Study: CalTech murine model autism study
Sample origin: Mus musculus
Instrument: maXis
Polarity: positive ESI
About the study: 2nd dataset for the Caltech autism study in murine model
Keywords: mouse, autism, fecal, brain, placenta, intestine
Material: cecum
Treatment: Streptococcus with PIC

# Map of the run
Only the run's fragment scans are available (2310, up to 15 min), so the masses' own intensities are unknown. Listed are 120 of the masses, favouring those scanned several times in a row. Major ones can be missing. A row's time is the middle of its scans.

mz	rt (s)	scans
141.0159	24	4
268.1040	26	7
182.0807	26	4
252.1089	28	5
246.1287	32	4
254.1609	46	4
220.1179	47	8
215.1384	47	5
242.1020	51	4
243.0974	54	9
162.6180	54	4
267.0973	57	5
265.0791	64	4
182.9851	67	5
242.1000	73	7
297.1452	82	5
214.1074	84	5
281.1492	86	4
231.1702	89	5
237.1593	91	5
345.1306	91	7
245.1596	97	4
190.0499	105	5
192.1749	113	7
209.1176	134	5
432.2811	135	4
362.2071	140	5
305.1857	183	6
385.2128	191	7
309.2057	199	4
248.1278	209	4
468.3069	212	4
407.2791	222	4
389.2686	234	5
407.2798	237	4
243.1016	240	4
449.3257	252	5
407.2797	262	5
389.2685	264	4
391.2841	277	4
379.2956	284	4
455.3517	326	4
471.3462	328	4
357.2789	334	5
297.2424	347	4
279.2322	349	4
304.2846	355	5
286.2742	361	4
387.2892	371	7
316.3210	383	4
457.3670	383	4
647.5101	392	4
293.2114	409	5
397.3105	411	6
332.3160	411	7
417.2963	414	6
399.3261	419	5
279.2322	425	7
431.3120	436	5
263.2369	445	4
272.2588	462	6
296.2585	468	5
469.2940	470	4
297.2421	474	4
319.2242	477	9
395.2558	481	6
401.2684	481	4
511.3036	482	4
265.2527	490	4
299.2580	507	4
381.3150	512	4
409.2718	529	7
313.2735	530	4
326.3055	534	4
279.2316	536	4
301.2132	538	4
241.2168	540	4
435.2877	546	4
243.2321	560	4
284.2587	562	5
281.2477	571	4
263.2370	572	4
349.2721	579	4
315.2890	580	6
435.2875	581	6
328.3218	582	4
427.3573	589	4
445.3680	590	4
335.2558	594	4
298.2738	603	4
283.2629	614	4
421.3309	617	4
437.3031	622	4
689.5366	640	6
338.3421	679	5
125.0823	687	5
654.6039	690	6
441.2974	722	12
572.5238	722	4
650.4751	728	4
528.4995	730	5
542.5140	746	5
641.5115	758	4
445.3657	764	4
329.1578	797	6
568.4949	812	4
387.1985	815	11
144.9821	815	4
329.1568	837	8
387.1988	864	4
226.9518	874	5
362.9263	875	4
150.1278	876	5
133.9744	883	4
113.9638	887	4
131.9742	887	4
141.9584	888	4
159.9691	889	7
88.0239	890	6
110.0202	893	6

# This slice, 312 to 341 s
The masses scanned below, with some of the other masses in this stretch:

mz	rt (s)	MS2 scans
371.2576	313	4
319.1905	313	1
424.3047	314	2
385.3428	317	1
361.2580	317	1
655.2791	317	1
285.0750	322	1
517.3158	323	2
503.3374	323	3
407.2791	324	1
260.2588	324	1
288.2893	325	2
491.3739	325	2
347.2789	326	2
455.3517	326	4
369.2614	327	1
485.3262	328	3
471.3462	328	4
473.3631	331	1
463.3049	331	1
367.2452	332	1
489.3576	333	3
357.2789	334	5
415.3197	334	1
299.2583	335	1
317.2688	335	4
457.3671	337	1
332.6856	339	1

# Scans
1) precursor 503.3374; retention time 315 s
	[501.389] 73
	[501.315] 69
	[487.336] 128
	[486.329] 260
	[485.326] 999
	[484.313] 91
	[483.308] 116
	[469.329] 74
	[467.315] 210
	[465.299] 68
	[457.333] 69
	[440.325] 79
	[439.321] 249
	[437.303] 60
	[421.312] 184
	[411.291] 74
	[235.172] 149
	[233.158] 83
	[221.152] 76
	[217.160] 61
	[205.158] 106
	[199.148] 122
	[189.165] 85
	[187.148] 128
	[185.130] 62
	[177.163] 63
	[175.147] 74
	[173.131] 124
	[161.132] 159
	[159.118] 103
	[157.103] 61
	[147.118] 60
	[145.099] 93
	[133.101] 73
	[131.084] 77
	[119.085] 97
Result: Ion C30H47O6+, likely [M+H]+ of C30H46O6; structure open. Confidence 0.87. Class: Prenol lipids.
Peak formulas, by exact mass: 485.326: C30H45O5+ (loss of H2O); 467.315: C30H43O4+ (loss of 2 H2O); 457.333: C29H45O4+ (loss of CH2O2); 439.321: C29H43O3+ (loss of CH2O2 + H2O); 437.303: C29H41O3+; 421.312: C29H41O2+; 411.291: C27H39O3+ (loss of C3H8O3); 221.152: C14H21O2+; 217.160: C15H21O+; 205.158: C14H21O+; 199.148: C15H19+; 189.165: C14H21+; 187.148: C14H19+; 177.163: C13H21+; 175.147: C13H19+; 161.132: C12H17+; 159.118: C12H15+; 147.118: C11H15+; 133.101: C10H13+; 119.085: C9H11+

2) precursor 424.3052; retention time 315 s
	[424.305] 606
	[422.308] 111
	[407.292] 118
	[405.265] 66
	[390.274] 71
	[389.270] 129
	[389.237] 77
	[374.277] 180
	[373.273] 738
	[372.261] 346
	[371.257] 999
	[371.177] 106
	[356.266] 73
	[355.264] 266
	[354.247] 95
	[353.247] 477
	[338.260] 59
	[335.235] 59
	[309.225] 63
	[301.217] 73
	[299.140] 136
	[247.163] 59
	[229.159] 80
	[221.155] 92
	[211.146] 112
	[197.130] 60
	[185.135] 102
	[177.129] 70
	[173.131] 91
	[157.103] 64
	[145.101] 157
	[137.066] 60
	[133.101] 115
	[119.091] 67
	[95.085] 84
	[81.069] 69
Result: Ion formula C24H42NO5+; adduct and structure open.

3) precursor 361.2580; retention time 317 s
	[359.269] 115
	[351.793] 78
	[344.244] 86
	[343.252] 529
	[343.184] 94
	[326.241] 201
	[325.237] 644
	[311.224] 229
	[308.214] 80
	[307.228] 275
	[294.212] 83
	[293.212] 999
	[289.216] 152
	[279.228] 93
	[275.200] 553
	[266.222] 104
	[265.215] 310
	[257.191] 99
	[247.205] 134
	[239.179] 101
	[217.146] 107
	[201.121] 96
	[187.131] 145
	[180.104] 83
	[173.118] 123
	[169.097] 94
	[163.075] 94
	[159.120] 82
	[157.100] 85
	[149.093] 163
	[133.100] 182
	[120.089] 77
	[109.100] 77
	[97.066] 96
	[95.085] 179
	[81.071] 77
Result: Best ion formula, uncertain: C19H37O6+. Confidence 0.64.
Peak formulas, by exact mass: 325.237: C19H33O4+ (loss of 2 H2O); 311.224: C18H31O4+; 307.228: C19H31O3+ (loss of 3 H2O); 293.212: C18H29O3+; 289.216: C19H29O2+; 275.200: C18H27O2+; 265.215: C17H29O2+; 257.191: C18H25O+; 247.205: C17H27O+; 173.118: C9H17O3+; 163.075: C10H11O2+; 133.100: C10H13+; 109.100: C8H13+; 97.066: C6H9O+; 95.085: C7H11+; 81.071: C6H9+

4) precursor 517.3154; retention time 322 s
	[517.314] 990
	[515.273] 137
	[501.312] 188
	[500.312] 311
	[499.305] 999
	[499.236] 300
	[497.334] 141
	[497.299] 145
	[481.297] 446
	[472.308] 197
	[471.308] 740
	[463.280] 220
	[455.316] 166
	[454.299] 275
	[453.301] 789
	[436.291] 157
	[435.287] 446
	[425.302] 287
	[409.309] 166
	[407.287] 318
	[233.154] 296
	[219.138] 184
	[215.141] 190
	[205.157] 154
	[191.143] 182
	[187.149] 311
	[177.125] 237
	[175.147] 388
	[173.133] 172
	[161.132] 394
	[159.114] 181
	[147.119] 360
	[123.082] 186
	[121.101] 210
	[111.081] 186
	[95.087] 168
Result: Ion C30H45O7+, likely [M+H]+ of C30H44O7; structure open. Confidence 0.89.
Peak formulas, by exact mass: 517.314: C30H45O7+ (precursor); 499.305: C30H43O6+ (loss of H2O); 481.297: C30H41O5+ (loss of 2 H2O); 471.308: C29H43O5+ (loss of CH2O2); 455.316: C29H43O4+ (loss of CH2O3); 453.301: C29H41O4+ (loss of CH2O2 + H2O); 435.287: C29H39O3+; 409.309: C28H41O2+; 233.154: C15H21O2+; 219.138: C14H19O2+; 191.143: C13H19O+; 187.149: C14H19+; 175.147: C13H19+; 173.133: C13H17+; 161.132: C12H17+; 121.101: C9H13+; 111.081: C7H11O+; 95.087: C7H11+

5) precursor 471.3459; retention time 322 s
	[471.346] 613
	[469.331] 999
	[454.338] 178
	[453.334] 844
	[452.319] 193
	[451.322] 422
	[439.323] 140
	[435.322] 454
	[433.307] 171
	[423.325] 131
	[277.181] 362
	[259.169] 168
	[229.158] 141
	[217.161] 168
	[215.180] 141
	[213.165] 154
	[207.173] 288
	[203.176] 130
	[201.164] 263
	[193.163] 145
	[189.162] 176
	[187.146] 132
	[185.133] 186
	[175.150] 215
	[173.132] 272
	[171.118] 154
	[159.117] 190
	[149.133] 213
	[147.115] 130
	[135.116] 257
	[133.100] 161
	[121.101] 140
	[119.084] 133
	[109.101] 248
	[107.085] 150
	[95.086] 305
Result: Ion formula C30H47O4+; adduct and structure open. Confidence 1.00.
Peak formulas, by exact mass: 471.346: C30H47O4+ (precursor); 453.334: C30H45O3+ (loss of H2O); 439.323: C29H43O3+ (loss of CH4O); 423.325: C29H43O2+ (loss of CH4O2); 277.181: C17H25O3+; 259.169: C17H23O2+; 229.158: C16H21O+; 215.180: C16H23+; 213.165: C16H21+; 207.173: C14H23O+; 201.164: C15H21+; 185.133: C14H17+; 173.132: C13H17+; 171.118: C13H15+; 159.117: C12H15+; 149.133: C11H17+; 135.116: C10H15+; 133.100: C10H13+; 121.101: C9H13+; 109.101: C8H13+; 107.085: C8H11+; 95.086: C7H11+

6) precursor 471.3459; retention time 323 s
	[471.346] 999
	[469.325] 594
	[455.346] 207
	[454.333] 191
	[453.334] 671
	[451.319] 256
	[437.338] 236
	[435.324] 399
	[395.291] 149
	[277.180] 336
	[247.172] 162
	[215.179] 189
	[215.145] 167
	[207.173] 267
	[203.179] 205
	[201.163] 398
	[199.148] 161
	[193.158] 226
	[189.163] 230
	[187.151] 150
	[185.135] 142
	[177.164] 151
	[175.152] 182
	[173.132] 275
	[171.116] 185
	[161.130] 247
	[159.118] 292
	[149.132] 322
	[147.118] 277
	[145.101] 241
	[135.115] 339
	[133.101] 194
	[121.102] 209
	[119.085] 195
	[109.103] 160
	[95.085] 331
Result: Ion formula C30H47O4+; adduct and structure open. Confidence 0.99.
Peak formulas, by exact mass: 471.346: C30H47O4+ (precursor); 453.334: C30H45O3+ (loss of H2O); 435.324: C30H43O2+ (loss of 2 H2O); 395.291: C27H39O2+ (loss of C3H8O2); 277.180: C17H25O3+; 215.179: C16H23+; 215.145: C15H19O+; 207.173: C14H23O+; 203.179: C15H23+; 201.163: C15H21+; 199.148: C15H19+; 193.158: C13H21O+; 189.163: C14H21+; 177.164: C13H21+; 173.132: C13H17+; 171.116: C13H15+; 159.118: C12H15+; 149.132: C11H17+; 147.118: C11H15+; 145.101: C11H13+; 133.101: C10H13+; 121.102: C9H13+; 119.085: C9H11+; 95.085: C7H11+

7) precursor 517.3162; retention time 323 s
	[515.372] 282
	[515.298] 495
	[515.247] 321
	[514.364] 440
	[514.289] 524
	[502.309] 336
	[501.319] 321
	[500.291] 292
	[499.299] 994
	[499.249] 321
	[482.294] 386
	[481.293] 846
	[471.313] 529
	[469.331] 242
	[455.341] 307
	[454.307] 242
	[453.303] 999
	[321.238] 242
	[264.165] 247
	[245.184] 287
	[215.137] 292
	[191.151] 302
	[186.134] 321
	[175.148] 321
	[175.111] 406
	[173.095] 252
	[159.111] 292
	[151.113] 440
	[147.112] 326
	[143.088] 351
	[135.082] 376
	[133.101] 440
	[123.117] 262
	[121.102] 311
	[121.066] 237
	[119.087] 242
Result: Losses from the precursor: NH3 to 500.291, CH2O2 to 471.313, CH2O2 + H2O to 453.303. Small ions: 151.113 C10H15O+, 147.112 C6H15N2O2+, 123.117 C9H15+, 121.102 C9H13+, 121.066 C8H9O+. No confident formula. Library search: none.

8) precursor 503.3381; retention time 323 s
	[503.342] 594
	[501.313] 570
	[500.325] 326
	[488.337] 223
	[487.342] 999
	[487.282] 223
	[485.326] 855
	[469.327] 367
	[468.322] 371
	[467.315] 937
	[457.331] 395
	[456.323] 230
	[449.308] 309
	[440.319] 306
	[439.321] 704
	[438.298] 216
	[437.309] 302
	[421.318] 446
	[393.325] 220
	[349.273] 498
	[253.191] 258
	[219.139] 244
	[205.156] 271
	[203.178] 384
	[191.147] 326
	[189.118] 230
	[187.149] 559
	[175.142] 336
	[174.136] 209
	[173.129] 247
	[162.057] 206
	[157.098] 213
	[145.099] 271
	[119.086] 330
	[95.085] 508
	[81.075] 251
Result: Losses from the precursor: H2O to 485.326, 2 H2O to 467.315, CH2O2 to 457.331, CH2O2 + H2O to 439.321. Small ions: 119.086 C9H11+. No confident formula. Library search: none.

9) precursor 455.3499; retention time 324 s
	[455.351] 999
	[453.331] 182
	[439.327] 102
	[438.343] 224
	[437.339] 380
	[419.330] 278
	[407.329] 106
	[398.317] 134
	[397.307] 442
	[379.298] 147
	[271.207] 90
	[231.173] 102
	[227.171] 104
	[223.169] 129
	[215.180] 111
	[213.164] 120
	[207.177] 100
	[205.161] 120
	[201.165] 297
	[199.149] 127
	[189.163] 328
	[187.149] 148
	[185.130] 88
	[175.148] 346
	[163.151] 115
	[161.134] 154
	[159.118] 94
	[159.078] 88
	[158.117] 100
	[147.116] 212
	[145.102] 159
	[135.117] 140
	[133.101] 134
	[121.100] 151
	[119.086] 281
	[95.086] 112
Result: Ion formula C30H47O3+; adduct and structure open. Confidence 0.98.
Peak formulas, by exact mass: 455.351: C30H47O3+ (precursor); 437.339: C30H45O2+ (loss of H2O); 419.330: C30H43O+ (loss of 2 H2O); 407.329: C29H43O+ (loss of CH4O2); 397.307: C27H41O2+ (loss of C3H6O); 379.298: C27H39O+ (loss of C3H8O2); 271.207: C19H27O+; 231.173: C16H23O+; 223.169: C14H23O2+; 215.180: C16H23+; 213.164: C16H21+; 201.165: C15H21+; 199.149: C15H19+; 189.163: C14H21+; 187.149: C14H19+; 175.148: C13H19+; 161.134: C12H17+; 147.116: C11H15+; 145.102: C11H13+; 135.117: C10H15+; 133.101: C10H13+; 121.100: C9H13+; 119.086: C9H11+; 95.086: C7H11+
Chance of each structure for C30H46O3 [M+H]+: Betulonic acid, C=C(C)C1CCC2(C(=O)O)CCC3(C)C(CCC4C5(C)CCC(=O)C(C)(C)C5CCC43C)C12 32%; Melilotigenin B, CC1(C)CC(=O)C2(C)CCC3(C)C(=CCC4C5(C)CCC(=O)C(C)(CO)C5CCC43C)C2C1 3%; none of these 65%

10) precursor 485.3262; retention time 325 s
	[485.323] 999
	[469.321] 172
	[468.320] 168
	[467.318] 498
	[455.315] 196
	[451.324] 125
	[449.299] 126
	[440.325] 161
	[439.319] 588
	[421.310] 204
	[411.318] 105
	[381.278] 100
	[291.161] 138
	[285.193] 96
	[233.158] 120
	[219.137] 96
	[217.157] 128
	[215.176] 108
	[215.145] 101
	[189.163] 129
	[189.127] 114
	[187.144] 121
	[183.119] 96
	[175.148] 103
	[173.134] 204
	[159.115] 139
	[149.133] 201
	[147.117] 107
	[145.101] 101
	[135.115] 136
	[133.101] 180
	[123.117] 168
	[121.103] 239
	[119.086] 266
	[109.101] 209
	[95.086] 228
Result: Elutes with scan 1, and together they fit one molecule, C30H46O6, as [M+H]+ there and [M+H-H2O]+ here. So this ion is probably C30H45O5+.
Peak formulas, by exact mass: 485.323: C30H45O5+ (precursor); 467.318: C30H43O4+ (loss of H2O); 455.315: C29H43O4+ (loss of CH2O); 439.319: C29H43O3+ (loss of CH2O2); 421.310: C29H41O2+ (loss of CH2O2 + H2O); 381.278: C26H37O2+; 291.161: C17H23O4+; 219.137: C14H19O2+; 217.157: C15H21O+; 215.145: C15H19O+; 189.163: C14H21+; 189.127: C13H17O+; 175.148: C13H19+; 149.133: C11H17+; 147.117: C11H15+; 145.101: C11H13+; 133.101: C10H13+; 123.117: C9H15+; 119.086: C9H11+; 109.101: C8H13+; 95.086: C7H11+
Chance of each structure for C30H44O5 [M+H]+: C=C(C)C1CCC2(C(=O)O)CCC3(C(=O)O)C(CCC4C5(C)CCC(=O)C(C)(C)C5CCC43C)C12 9%; CC1(C(=O)O)CC(O)C2(C)CCC3(C)C(=CC(=O)C4C5(C)CCC(=O)C(C)(C)C5CCC43C)C2C1 3%; Propapyriogenin A2, CC1(C)CC2C3=CC(O)C4C5(C)CCC(=O)C(C)(C)C5CCC4(C)C3(C)CCC2(C(=O)O)CC1=O 3%; none of these 85%

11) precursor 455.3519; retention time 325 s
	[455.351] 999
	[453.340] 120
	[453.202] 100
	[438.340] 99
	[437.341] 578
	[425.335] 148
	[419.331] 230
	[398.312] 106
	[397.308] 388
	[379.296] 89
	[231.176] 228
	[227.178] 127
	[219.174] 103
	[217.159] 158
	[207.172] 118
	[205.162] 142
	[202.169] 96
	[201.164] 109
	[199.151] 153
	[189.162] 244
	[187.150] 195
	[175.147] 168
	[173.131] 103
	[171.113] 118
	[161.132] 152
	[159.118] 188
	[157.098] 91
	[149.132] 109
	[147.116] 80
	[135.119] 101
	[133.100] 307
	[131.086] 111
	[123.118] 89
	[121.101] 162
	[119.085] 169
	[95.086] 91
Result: Ion C30H47O3+, likely [M+H]+ of C30H46O3; structure open. Confidence 0.72.
Peak formulas, by exact mass: 455.351: C30H47O3+ (precursor); 437.341: C30H45O2+ (loss of H2O); 419.331: C30H43O+ (loss of 2 H2O); 397.308: C27H41O2+ (loss of C3H6O); 231.176: C16H23O+; 227.178: C17H23+; 219.174: C15H23O+; 217.159: C15H21O+; 201.164: C15H21+; 189.162: C14H21+; 187.150: C14H19+; 175.147: C13H19+; 161.132: C12H17+; 159.118: C12H15+; 149.132: C11H17+; 147.116: C11H15+; 131.086: C10H11+; 123.118: C9H15+; 121.101: C9H13+; 119.085: C9H11+; 95.086: C7H11+

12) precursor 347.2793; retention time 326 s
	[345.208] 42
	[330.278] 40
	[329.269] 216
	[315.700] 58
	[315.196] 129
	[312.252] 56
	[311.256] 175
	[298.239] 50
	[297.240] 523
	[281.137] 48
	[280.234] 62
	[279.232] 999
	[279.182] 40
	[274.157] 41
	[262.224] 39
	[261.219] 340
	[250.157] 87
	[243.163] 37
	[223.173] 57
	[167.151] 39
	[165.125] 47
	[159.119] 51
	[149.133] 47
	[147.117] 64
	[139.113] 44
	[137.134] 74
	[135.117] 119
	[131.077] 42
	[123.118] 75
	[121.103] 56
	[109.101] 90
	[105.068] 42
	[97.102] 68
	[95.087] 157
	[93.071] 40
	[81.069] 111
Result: Ion C19H39O5+, likely [M+H]+ of C19H38O5; structure open. Confidence 0.93. Class: Fatty Acyls.
Peak formulas, by exact mass: 329.269: C19H37O4+ (loss of H2O); 311.256: C19H35O3+ (loss of 2 H2O); 297.240: C18H33O3+; 279.232: C18H31O2+; 149.133: C11H17+; 147.117: C11H15+; 139.113: C9H15O+; 137.134: C10H17+; 135.117: C10H15+; 123.118: C9H15+; 109.101: C8H13+; 97.102: C7H13+; 95.087: C7H11+; 93.071: C7H9+; 81.069: C6H9+
Chance of each structure for C19H38O5 [M+H]+: 9,18-dihydroxy-10-methoxyoctadecanoic acid, COC(CCCCCCCCO)C(O)CCCCCCCC(=O)O 5%; 10,18-dihydroxy-9-methoxyoctadecanoic acid, COC(CCCCCCCC(=O)O)C(O)CCCCCCCCO 5%; methyl 9,10,18-trihydroxyoctadecanoate, COC(=O)CCCCCCCC(O)C(O)CCCCCCCCO 3%; none of these 87%

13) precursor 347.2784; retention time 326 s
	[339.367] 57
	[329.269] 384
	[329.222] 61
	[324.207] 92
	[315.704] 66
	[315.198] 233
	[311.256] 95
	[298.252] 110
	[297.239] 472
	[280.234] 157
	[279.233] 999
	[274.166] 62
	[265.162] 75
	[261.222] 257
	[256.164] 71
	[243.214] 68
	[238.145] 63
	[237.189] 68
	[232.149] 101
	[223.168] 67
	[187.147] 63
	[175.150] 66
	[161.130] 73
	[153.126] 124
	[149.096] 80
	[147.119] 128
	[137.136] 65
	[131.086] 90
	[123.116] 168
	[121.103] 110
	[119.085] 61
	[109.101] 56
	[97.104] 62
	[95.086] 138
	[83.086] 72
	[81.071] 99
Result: Best ion formula, uncertain: C19H39O5+. Confidence 0.86. Class: Fatty Acyls.
Peak formulas, by exact mass: 329.269: C19H37O4+ (loss of H2O); 311.256: C19H35O3+ (loss of 2 H2O); 279.233: C18H31O2+; 261.222: C18H29O+; 187.147: C14H19+; 153.126: C10H17O+; 149.096: C10H13O+; 131.086: C10H11+; 123.116: C9H15+; 119.085: C9H11+; 109.101: C8H13+; 95.086: C7H11+; 83.086: C6H11+; 81.071: C6H9+
Chance of each structure for C19H38O5 [M+H]+: methyl 9,10,18-trihydroxyoctadecanoate, COC(=O)CCCCCCCC(O)C(O)CCCCCCCCO 5%; methyl 9,10,12-trihydroxyoctadecanoate, CCCCCCC(O)CC(O)C(O)CCCCCCCC(=O)OC 4%; methyl 11,12,13-trihydroxyoctadecanoate, CCCCCC(O)C(O)C(O)CCCCCCCCCC(=O)OC 3%; none of these 88%

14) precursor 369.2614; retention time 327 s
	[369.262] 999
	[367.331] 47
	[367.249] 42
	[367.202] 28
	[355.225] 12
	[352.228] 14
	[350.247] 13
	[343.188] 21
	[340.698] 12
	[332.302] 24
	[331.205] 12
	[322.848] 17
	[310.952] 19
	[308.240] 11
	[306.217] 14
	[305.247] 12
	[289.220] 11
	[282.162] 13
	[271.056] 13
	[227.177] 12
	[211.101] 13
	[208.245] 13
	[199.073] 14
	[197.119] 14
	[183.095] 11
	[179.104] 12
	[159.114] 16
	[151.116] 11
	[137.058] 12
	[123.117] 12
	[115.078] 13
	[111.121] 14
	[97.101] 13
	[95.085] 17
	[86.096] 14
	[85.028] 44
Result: Comes out with scan 12, and the two masses fit one molecule, C19H38O5, as [M+H]+ there and [M+Na]+ here. Without that clue: Losses from the precursor: CH2O2 + H2O to 305.247. Small ions: 123.117 C9H15+, 97.101 C7H13+, 86.096 C5H12N+, 85.028 C4H5O2+. No confident formula. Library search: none.

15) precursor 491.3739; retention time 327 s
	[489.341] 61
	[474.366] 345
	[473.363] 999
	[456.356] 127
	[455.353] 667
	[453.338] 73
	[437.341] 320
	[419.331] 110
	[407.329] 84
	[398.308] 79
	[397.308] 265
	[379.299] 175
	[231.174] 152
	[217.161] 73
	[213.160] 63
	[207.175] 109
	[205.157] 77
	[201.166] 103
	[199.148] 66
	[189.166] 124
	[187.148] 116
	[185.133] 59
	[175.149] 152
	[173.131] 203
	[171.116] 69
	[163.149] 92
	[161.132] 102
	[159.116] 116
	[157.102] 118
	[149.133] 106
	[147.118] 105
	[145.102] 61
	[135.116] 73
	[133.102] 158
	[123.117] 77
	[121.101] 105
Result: Ion C30H51O5+, likely [M+H]+ of C30H50O5; structure open. Confidence 0.89.
Peak formulas, by exact mass: 473.363: C30H49O4+ (loss of H2O); 455.353: C30H47O3+ (loss of 2 H2O); 437.341: C30H45O2+ (loss of 3 H2O); 419.331: C30H43O+; 407.329: C29H43O+; 397.308: C27H41O2+; 379.299: C27H39O+; 231.174: C16H23O+; 207.175: C14H23O+; 205.157: C14H21O+; 199.148: C15H19+; 187.148: C14H19+; 185.133: C14H17+; 175.149: C13H19+; 171.116: C13H15+; 163.149: C12H19+; 161.132: C12H17+; 159.116: C12H15+; 157.102: C12H13+; 149.133: C11H17+; 147.118: C11H15+; 145.102: C11H13+; 135.116: C10H15+; 133.102: C10H13+; 123.117: C9H15+; 121.101: C9H13+

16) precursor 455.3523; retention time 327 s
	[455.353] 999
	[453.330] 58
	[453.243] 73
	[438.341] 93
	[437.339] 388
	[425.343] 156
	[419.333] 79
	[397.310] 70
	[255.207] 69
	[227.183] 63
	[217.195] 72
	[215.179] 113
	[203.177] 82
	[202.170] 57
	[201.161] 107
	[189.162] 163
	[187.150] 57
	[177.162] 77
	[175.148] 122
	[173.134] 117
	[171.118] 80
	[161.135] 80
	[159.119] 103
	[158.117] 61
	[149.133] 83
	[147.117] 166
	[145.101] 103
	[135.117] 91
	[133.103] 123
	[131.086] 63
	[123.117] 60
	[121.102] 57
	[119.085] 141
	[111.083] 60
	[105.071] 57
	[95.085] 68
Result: Elutes with scan 15, and together they fit one molecule, C30H50O5, as [M+H]+ there and [M+H-2H2O]+ here. That would make the ion C30H47O3+.
Peak formulas, by exact mass: 455.353: C30H47O3+ (precursor); 437.339: C30H45O2+ (loss of H2O); 425.343: C29H45O2+ (loss of CH2O); 419.333: C30H43O+ (loss of 2 H2O); 397.310: C27H41O2+ (loss of C3H6O); 217.195: C16H25+; 215.179: C16H23+; 189.162: C14H21+; 187.150: C14H19+; 175.148: C13H19+; 171.118: C13H15+; 149.133: C11H17+; 147.117: C11H15+; 145.101: C11H13+; 135.117: C10H15+; 133.103: C10H13+; 131.086: C10H11+; 123.117: C9H15+; 121.102: C9H13+; 119.085: C9H11+; 105.071: C8H9+; 95.085: C7H11+

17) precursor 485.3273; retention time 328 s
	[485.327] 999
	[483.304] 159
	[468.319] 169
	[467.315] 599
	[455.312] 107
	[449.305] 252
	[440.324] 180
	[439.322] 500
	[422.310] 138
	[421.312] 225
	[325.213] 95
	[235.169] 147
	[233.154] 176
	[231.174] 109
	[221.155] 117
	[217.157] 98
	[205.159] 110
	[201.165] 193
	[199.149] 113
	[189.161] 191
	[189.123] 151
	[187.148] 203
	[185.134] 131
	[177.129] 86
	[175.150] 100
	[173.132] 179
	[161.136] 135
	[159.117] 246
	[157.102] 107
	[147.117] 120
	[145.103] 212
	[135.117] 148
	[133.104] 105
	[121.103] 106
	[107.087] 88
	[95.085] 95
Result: This mass peaks at the same time as that of scan 1, and the two masses fit one molecule, C30H46O6, as [M+H]+ there and [M+H-H2O]+ here. The ion is then C30H45O5+.
Peak formulas, by exact mass: 485.327: C30H45O5+ (precursor); 467.315: C30H43O4+ (loss of H2O); 449.305: C30H41O3+ (loss of 2 H2O); 439.322: C29H43O3+ (loss of CH2O2); 421.312: C29H41O2+ (loss of CH2O2 + H2O); 235.169: C15H23O2+; 233.154: C15H21O2+; 231.174: C16H23O+; 221.155: C14H21O2+; 217.157: C15H21O+; 205.159: C14H21O+; 201.165: C15H21+; 199.149: C15H19+; 187.148: C14H19+; 177.129: C12H17O+; 173.132: C13H17+; 159.117: C12H15+; 157.102: C12H13+; 147.117: C11H15+; 135.117: C10H15+; 95.085: C7H11+

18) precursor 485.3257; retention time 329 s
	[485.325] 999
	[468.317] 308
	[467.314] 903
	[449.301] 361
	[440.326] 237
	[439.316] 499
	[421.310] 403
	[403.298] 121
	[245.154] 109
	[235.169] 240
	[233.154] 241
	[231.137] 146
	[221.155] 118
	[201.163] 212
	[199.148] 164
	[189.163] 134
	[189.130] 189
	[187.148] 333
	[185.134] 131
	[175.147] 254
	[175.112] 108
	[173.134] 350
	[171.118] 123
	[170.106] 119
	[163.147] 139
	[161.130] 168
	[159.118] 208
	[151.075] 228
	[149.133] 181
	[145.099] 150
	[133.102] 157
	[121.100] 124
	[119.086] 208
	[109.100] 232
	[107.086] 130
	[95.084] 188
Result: This mass peaks at the same time as that of scan 1, and the two masses fit one molecule, C30H46O6, as [M+H]+ there and [M+H-H2O]+ here. That would make the ion C30H45O5+.
Peak formulas, by exact mass: 485.325: C30H45O5+ (precursor); 467.314: C30H43O4+ (loss of H2O); 421.310: C29H41O2+ (loss of CH2O2 + H2O); 403.298: C29H39O+; 245.154: C16H21O2+; 235.169: C15H23O2+; 233.154: C15H21O2+; 231.137: C15H19O2+; 221.155: C14H21O2+; 201.163: C15H21+; 199.148: C15H19+; 189.163: C14H21+; 187.148: C14H19+; 185.134: C14H17+; 175.147: C13H19+; 175.112: C12H15O+; 173.134: C13H17+; 171.118: C13H15+; 163.147: C12H19+; 159.118: C12H15+; 151.075: C9H11O2+; 149.133: C11H17+; 133.102: C10H13+; 121.100: C9H13+; 119.086: C9H11+; 109.100: C8H13+; 107.086: C8H11+
Chance of each structure for C30H44O5 [M+H]+: C=C(C)C1CCC2(C(=O)O)CCC3(C(=O)O)C(CCC4C5(C)CCC(=O)C(C)(C)C5CCC43C)C12 10%; CC1(C(=O)O)CC(O)C2(C)CCC3(C)C(=CC(=O)C4C5(C)CCC(=O)C(C)(C)C5CCC43C)C2C1 3%; Propapyriogenin A2, CC1(C)CC2C3=CC(O)C4C5(C)CCC(=O)C(C)(C)C5CCC4(C)C3(C)CCC2(C(=O)O)CC1=O 3%; none of these 84%

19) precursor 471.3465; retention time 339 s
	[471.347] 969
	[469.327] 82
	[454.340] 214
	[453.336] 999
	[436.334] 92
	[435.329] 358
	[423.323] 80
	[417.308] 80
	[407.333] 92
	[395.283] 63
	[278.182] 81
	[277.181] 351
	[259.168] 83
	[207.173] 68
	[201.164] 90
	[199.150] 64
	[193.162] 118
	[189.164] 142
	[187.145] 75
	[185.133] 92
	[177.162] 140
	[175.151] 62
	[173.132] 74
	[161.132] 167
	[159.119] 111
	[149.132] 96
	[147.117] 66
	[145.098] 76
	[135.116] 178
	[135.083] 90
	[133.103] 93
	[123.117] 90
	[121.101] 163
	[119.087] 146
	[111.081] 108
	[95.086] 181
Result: Ion C30H47O4+, likely [M+H]+ of C30H46O4; structure open. Confidence 0.72. Class: Prenol lipids.
Peak formulas, by exact mass: 471.347: C30H47O4+ (precursor); 453.336: C30H45O3+ (loss of H2O); 435.329: C30H43O2+ (loss of 2 H2O); 423.323: C29H43O2+ (loss of CH4O2); 407.333: C29H43O+ (loss of CH2O2 + H2O); 277.181: C17H25O3+; 259.168: C17H23O2+; 207.173: C14H23O+; 201.164: C15H21+; 199.150: C15H19+; 189.164: C14H21+; 185.133: C14H17+; 173.132: C13H17+; 161.132: C12H17+; 149.132: C11H17+; 147.117: C11H15+; 135.116: C10H15+; 123.117: C9H15+; 121.101: C9H13+; 119.087: C9H11+; 111.081: C7H11O+; 95.086: C7H11+

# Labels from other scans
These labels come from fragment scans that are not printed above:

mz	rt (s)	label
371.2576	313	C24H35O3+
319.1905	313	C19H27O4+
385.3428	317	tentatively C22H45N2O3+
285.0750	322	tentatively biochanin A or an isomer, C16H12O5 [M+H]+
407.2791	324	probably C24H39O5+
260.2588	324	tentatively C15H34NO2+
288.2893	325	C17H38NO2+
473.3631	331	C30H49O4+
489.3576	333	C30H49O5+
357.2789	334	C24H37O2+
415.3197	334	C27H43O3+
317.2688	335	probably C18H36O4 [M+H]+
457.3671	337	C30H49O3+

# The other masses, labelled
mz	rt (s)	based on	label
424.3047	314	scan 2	probably C24H42NO5+
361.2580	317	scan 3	tentatively C19H37O6+
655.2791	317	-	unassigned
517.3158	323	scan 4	probably C30H44O7 [M+H]+
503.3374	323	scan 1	probably C30H46O6 [M+H]+
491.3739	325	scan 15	probably C30H50O5 [M+H]+
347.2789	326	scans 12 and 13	probably C19H38O5 [M+H]+
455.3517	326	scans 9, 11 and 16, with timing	probably [M+H-2H2O]+ of the molecule that gives 491.3739 (C30H50O5)
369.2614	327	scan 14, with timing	probably [M+Na]+ of the molecule that gives 347.2789 (C19H38O5)
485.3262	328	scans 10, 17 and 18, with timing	probably [M+H-H2O]+ of the molecule that gives 503.3374 (C30H46O6)
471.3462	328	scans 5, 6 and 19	probably C30H46O4 [M+H]+
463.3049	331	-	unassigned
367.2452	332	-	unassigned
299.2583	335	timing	probably [M+H-H2O]+ of the molecule that gives 317.2688 (C18H36O4)
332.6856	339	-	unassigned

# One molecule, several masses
- At 323 s, 2 masses probably come from one molecule, C30H46O6: 503.3374 [M+H]+ and 485.3262 [M+H-H2O]+.
- At 325 s, 2 masses probably come from one molecule, C30H50O5: 491.3739 [M+H]+ and 455.3517 [M+H-2H2O]+.
- At 326 s, 2 masses probably come from one molecule, C19H38O5: 347.2789 [M+H]+ and 369.2614 [M+Na]+.
- At 335 s, 2 masses probably come from one molecule, C18H36O4: 317.2688 [M+H]+ and 299.2583 [M+H-H2O]+.